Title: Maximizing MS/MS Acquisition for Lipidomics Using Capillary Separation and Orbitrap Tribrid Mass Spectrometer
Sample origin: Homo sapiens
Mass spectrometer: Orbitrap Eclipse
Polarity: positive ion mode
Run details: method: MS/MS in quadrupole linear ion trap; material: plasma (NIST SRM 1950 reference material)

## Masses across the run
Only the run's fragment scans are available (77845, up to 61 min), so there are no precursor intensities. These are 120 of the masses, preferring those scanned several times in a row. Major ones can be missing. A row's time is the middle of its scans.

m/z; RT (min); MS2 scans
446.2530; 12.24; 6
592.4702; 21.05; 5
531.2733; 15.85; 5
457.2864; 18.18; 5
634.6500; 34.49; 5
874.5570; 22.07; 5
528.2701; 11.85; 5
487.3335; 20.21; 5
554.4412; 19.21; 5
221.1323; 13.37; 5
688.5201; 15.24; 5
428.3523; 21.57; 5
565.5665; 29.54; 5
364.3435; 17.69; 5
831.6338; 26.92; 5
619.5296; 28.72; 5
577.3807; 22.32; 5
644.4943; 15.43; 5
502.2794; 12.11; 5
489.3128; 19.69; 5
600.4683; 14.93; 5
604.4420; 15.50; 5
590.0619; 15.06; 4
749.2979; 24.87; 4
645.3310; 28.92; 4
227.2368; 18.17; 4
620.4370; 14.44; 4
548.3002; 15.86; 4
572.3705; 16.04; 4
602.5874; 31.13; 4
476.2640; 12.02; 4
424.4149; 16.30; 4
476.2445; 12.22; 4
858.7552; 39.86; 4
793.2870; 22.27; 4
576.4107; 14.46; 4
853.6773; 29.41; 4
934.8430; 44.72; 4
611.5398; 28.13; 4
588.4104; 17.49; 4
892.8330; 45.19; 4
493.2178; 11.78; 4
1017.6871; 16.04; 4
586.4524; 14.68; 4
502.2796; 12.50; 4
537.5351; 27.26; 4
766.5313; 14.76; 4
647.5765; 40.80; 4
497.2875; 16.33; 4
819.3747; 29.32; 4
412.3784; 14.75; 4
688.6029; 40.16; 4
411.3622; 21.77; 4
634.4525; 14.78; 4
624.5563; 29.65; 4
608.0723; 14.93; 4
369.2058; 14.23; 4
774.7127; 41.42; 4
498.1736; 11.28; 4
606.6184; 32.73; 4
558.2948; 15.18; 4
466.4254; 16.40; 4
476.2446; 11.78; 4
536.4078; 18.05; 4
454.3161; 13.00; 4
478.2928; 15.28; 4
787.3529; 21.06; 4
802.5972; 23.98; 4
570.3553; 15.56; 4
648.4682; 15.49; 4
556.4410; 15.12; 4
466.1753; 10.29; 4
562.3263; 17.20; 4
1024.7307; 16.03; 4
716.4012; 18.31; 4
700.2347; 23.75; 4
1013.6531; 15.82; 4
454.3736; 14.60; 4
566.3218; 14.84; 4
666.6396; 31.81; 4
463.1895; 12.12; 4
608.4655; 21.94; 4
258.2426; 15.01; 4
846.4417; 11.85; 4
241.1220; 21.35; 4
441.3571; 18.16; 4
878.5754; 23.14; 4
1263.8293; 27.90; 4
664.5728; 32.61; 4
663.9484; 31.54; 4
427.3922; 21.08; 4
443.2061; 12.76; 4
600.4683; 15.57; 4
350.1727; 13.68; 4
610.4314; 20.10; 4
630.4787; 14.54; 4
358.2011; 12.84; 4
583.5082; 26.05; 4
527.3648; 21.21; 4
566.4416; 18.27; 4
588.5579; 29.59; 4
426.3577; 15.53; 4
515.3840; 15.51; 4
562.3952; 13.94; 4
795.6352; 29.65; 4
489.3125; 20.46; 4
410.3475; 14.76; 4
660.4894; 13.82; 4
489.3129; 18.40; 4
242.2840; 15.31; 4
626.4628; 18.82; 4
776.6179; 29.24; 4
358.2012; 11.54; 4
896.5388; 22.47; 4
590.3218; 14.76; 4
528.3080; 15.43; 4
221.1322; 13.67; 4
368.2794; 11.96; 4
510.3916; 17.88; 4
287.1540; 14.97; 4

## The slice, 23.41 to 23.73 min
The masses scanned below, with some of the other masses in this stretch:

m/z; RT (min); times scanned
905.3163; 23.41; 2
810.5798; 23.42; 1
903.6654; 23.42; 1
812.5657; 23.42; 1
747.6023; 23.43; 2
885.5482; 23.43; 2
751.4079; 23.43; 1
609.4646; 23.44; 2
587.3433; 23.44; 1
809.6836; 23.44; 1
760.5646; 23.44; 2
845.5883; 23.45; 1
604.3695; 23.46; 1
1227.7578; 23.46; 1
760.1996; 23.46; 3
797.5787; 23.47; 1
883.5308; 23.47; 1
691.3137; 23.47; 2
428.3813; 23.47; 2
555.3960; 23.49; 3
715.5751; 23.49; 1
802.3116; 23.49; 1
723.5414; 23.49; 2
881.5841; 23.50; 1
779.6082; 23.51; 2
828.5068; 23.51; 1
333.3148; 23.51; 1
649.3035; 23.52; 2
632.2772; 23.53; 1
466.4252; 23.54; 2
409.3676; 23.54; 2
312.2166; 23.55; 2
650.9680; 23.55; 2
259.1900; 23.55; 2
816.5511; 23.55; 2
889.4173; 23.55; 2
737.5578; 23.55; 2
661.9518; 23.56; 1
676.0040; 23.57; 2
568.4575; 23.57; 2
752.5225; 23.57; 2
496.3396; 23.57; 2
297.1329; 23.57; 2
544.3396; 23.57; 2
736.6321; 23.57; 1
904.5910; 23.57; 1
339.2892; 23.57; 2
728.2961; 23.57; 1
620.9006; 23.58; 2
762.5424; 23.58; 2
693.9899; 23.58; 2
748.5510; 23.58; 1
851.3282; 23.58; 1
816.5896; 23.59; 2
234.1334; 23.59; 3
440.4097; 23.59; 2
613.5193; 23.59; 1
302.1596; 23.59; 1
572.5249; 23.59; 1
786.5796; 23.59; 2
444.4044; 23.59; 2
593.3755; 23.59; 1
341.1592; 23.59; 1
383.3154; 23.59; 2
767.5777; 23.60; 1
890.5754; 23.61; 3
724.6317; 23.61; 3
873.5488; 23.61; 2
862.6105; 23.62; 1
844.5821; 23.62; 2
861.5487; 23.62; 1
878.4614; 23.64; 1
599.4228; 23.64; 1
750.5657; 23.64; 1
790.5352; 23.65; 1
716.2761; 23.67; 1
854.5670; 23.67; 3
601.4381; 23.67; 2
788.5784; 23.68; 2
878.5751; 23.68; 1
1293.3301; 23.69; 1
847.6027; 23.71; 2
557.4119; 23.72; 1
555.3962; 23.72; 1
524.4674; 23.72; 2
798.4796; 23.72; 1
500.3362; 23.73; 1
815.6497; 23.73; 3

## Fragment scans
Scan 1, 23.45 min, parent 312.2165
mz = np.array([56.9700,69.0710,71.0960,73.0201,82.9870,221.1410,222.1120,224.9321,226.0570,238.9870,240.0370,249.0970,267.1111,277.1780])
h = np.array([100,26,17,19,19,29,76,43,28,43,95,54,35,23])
Ion formula probably C17H30NO4+. A better scan would help confirm this. Much of the strong signal is not assigned to this ion.

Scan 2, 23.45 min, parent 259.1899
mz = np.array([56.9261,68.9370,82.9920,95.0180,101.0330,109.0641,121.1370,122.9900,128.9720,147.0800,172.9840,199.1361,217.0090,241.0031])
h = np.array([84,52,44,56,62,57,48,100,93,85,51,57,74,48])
No formula scored well. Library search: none.

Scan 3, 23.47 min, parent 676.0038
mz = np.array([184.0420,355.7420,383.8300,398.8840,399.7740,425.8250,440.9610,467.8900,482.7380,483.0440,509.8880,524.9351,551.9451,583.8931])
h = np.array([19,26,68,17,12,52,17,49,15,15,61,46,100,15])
Likely inorganic or metal-containing ion.

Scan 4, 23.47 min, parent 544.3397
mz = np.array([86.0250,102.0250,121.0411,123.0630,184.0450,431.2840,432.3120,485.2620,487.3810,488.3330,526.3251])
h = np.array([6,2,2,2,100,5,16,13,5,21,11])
Ion formula probably C28H51NO7P+. A better scan would help confirm this.

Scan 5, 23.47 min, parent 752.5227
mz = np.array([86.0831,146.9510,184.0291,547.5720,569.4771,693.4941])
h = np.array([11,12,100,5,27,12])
Ion C40H76NNaO8P+, likely [M+Na]+ of C40H76NO8P; structure open. Another ion of the same compound would help confirm this.

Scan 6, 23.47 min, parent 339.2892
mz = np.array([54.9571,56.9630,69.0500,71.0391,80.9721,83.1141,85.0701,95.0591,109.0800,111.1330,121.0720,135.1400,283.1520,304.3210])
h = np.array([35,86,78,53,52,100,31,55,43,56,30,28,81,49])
No formula scored well. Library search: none.

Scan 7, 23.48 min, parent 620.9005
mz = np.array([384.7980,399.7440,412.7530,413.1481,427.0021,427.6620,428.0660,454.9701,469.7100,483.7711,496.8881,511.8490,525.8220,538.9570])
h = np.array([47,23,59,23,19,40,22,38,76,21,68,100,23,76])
Likely inorganic or metal-containing ion.

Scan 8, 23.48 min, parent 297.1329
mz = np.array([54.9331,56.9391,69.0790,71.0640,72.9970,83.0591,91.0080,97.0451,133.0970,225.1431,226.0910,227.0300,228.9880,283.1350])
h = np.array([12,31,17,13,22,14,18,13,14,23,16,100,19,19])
No formula scored well. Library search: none.

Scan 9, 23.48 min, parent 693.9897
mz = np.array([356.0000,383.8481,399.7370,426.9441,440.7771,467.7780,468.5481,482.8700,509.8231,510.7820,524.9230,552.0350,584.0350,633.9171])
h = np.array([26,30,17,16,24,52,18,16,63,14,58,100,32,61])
Likely inorganic or metal-containing ion.

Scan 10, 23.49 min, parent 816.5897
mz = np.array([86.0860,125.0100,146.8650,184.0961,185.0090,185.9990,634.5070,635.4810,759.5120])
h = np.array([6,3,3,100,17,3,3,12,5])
Ion formula probably C48H83NO7P+. A better scan would help confirm this.
Assigned peaks: 184.0961 C9H14NO3+ | 635.4810 C45H63O2+

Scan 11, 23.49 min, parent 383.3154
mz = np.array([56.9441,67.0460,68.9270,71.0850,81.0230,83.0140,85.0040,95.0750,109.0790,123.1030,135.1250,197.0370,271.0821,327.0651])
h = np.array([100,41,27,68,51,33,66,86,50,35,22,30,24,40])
Ion formula probably C23H43O4+.

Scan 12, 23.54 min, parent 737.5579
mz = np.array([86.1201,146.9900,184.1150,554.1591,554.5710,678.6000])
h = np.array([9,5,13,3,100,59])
Ion C40H79N2NaO6P+, likely [M+Na]+ of C40H79N2O6P; structure open. A better scan would help confirm this.

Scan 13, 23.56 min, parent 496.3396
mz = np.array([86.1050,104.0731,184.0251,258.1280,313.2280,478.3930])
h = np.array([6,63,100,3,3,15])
The ion is C24H51NO7P+. A better scan would help confirm this.

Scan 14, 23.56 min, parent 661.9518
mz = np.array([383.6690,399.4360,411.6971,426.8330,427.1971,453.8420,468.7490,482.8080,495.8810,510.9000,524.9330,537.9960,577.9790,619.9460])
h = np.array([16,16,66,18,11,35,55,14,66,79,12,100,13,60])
Likely inorganic or metal-containing ion.

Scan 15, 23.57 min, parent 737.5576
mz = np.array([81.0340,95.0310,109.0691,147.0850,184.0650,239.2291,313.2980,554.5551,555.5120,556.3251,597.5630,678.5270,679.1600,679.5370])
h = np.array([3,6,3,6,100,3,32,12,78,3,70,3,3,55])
Ion C40H79N2NaO6P+, likely [M+Na]+ of C40H79N2O6P; structure open. A better scan would help confirm this.
Assigned peaks: 555.5120 C38H67O2+ | 679.5370 C39H77NaO5P+ loss of CH2N2O

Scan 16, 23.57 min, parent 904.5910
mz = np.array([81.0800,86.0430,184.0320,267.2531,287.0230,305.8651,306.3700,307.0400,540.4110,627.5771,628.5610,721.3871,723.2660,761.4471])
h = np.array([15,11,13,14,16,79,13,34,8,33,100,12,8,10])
Ion formula probably C47H87NO13P+.

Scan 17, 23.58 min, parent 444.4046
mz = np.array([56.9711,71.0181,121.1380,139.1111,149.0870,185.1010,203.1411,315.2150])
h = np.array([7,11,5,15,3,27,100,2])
The ion is C26H54NO4+. A better scan would help confirm this.

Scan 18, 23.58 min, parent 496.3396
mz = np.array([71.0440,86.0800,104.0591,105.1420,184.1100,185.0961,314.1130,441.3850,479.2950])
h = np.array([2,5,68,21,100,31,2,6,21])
Ion formula probably C24H51NO7P+.
Assigned peaks: 184.1100 C6H19NO3P+ | 185.0961 C13H13O+

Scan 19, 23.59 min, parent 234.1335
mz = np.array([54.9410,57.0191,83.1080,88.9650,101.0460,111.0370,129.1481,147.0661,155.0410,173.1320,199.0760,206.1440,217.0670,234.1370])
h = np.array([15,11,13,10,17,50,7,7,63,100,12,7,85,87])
No formula scored well. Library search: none.

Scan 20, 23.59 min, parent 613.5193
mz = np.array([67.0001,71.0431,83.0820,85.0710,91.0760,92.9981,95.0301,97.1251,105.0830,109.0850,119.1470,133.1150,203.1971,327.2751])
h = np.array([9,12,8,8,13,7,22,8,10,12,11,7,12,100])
Ion formula probably C40H69O4+. Much of the strong signal is not assigned to this ion.

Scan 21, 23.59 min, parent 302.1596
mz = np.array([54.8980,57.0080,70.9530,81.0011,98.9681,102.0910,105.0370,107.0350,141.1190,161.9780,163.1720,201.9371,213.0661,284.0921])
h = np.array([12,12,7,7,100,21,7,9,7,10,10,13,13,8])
Ion formula probably C14H24NO6+. A better scan would help confirm this. Much of the strong signal is not assigned to this ion.

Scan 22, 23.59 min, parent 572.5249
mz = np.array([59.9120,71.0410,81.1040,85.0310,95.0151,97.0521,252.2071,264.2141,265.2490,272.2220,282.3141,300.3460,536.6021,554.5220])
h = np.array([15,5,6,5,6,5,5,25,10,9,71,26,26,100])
Ion formula probably C34H70NO5+.

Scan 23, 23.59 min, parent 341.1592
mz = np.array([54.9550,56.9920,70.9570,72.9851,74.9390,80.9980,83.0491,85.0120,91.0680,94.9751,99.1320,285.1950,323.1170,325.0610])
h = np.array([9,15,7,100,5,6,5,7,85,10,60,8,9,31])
Ion formula probably C17H25O7+. Another ion of the same compound would help confirm this. Much of the strong signal is not assigned to this ion.

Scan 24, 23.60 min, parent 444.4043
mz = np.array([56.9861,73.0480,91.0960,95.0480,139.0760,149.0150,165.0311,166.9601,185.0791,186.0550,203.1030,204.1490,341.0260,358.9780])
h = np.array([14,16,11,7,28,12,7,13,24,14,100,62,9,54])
The ion is C26H54NO4+. A better scan would help confirm this. Much of the strong signal is not assigned to this ion.

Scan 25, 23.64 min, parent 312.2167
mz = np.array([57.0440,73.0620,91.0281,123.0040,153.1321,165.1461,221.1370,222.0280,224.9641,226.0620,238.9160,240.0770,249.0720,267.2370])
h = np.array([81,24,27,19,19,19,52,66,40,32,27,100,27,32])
Ion formula probably C17H30NO4+. Much of the strong signal is not assigned to this ion.

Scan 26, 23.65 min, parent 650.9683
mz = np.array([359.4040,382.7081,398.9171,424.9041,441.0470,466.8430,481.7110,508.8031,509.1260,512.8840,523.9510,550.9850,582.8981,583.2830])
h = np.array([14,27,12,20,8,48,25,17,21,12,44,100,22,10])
Likely inorganic or metal-containing ion.

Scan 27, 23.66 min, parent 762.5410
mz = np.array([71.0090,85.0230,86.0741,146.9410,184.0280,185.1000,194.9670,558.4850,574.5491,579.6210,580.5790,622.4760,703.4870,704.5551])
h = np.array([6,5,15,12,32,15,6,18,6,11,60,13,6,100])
The ion is C42H78NNaO7P+. A better scan would help confirm this.

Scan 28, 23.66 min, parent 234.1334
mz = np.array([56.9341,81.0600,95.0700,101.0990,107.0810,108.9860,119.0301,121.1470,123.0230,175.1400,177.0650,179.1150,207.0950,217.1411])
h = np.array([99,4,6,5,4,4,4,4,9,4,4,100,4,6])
Ion formula probably C10H20NO5+.

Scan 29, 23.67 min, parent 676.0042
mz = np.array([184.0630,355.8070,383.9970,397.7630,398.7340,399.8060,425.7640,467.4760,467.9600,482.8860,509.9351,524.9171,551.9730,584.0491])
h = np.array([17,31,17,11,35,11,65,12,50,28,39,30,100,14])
Likely inorganic or metal-containing ion.

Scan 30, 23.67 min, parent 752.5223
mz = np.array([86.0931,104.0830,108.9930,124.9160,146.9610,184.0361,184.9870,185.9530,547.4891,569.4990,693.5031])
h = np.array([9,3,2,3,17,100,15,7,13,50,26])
Ion formula probably C40H76NNaO8P+. Another ion of the same compound would help confirm this.
Assigned peaks: 184.9870 C6H4NO4P+•

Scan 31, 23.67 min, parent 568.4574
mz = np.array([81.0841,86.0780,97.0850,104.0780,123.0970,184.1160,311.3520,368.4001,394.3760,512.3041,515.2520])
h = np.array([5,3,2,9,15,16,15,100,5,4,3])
Tentative formulas, best first: C33H62NO6+, score 0.13. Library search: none.

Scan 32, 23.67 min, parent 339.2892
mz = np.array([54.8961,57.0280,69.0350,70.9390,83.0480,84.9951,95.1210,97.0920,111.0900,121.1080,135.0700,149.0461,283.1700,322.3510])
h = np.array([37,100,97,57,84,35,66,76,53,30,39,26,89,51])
No formula scored well. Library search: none.

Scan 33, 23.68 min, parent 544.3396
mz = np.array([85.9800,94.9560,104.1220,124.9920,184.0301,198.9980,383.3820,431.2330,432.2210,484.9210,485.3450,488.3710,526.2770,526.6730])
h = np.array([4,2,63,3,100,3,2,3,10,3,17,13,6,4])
Ion formula probably C28H51NO7P+.

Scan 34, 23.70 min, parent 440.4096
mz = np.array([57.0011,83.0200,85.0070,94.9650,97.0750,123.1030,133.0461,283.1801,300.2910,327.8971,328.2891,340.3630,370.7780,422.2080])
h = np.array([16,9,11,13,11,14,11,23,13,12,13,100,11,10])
Ion formula probably C27H54NO3+.

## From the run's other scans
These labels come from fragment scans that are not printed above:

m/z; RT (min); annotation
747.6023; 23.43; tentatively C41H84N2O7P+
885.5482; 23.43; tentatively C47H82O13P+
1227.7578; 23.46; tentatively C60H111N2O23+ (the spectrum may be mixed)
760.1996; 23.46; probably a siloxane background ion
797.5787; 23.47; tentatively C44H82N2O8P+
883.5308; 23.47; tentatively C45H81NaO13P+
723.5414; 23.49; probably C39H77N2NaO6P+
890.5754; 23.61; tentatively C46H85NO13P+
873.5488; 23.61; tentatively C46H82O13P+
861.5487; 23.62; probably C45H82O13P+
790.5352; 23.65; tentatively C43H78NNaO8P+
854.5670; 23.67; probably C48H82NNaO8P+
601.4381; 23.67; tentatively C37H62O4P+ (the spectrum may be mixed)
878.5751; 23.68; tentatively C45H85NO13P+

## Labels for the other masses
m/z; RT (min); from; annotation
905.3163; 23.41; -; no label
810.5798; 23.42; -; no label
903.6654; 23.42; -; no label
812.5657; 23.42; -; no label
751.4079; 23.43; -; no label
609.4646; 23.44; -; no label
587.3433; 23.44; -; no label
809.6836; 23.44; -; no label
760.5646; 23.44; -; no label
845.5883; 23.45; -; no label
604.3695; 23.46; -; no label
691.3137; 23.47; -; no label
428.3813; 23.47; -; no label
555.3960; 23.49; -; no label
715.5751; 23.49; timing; probably [M+H]+ of the molecule that gives 737.5578 (C40H79N2O6P)
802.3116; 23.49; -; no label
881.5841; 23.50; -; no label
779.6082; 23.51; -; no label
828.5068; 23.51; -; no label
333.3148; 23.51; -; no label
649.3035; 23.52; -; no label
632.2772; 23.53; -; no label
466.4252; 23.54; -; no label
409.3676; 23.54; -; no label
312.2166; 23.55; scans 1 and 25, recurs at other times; tentatively C17H30NO4+ (the spectrum may be mixed) (perhaps background, or a peak's tail)
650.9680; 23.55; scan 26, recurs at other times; probably an inorganic or metal-containing ion (perhaps background, or a peak's tail)
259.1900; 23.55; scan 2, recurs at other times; no label (perhaps background, or a peak's tail)
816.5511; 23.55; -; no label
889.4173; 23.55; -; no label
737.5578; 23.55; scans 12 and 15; probably C40H79N2O6P [M+Na]+
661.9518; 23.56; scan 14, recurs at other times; probably an inorganic or metal-containing ion (perhaps background, or a peak's tail)
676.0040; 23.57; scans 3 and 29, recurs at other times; probably an inorganic or metal-containing ion (perhaps background, or a peak's tail)
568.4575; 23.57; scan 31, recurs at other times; no label (perhaps background, or a peak's tail)
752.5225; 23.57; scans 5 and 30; probably C40H76NO8P [M+Na]+
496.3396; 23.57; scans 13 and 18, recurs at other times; probably C24H51NO7P+ (perhaps background, or a peak's tail)
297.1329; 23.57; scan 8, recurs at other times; no label (perhaps background, or a peak's tail)
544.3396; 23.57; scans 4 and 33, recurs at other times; tentatively C28H51NO7P+ (perhaps background, or a peak's tail)
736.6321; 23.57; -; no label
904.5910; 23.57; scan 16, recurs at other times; tentatively C47H87NO13P+ (perhaps background, or a peak's tail)
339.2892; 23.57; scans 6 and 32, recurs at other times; no label (perhaps background, or a peak's tail)
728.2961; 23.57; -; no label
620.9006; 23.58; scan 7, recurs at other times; probably an inorganic or metal-containing ion (perhaps background, or a peak's tail)
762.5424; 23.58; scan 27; probably C42H78NNaO7P+
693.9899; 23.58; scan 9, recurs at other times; probably an inorganic or metal-containing ion (perhaps background, or a peak's tail)
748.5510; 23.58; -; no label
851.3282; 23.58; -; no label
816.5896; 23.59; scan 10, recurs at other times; tentatively C48H83NO7P+ (perhaps background, or a peak's tail)
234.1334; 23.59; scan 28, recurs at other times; tentatively C10H20NO5+ (perhaps background, or a peak's tail)
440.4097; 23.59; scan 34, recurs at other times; tentatively C27H54NO3+ (perhaps background, or a peak's tail)
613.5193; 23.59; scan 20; tentatively C40H69O4+ (the spectrum may be mixed)
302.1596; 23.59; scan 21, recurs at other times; tentatively C14H24NO6+ (the spectrum may be mixed) (perhaps background, or a peak's tail)
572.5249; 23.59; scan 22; tentatively C34H70NO5+
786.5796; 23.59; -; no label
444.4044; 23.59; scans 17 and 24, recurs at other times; probably C26H54NO4+ (perhaps background, or a peak's tail)
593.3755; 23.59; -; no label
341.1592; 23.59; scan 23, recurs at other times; tentatively C17H25O7+ (the spectrum may be mixed) (perhaps background, or a peak's tail)
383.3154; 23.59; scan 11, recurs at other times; tentatively C23H43O4+ (perhaps background, or a peak's tail)
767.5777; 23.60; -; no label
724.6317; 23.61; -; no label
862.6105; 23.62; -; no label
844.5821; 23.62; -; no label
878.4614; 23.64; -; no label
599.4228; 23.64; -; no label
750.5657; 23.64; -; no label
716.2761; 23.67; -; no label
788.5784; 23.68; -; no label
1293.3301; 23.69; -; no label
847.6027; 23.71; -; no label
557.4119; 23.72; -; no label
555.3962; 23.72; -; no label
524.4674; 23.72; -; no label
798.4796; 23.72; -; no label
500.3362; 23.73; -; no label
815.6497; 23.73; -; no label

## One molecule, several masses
- At 23.55 min, 2 masses probably come from one molecule, C40H79N2O6P: 737.5578 [M+Na]+ and 715.5751 [M+H]+.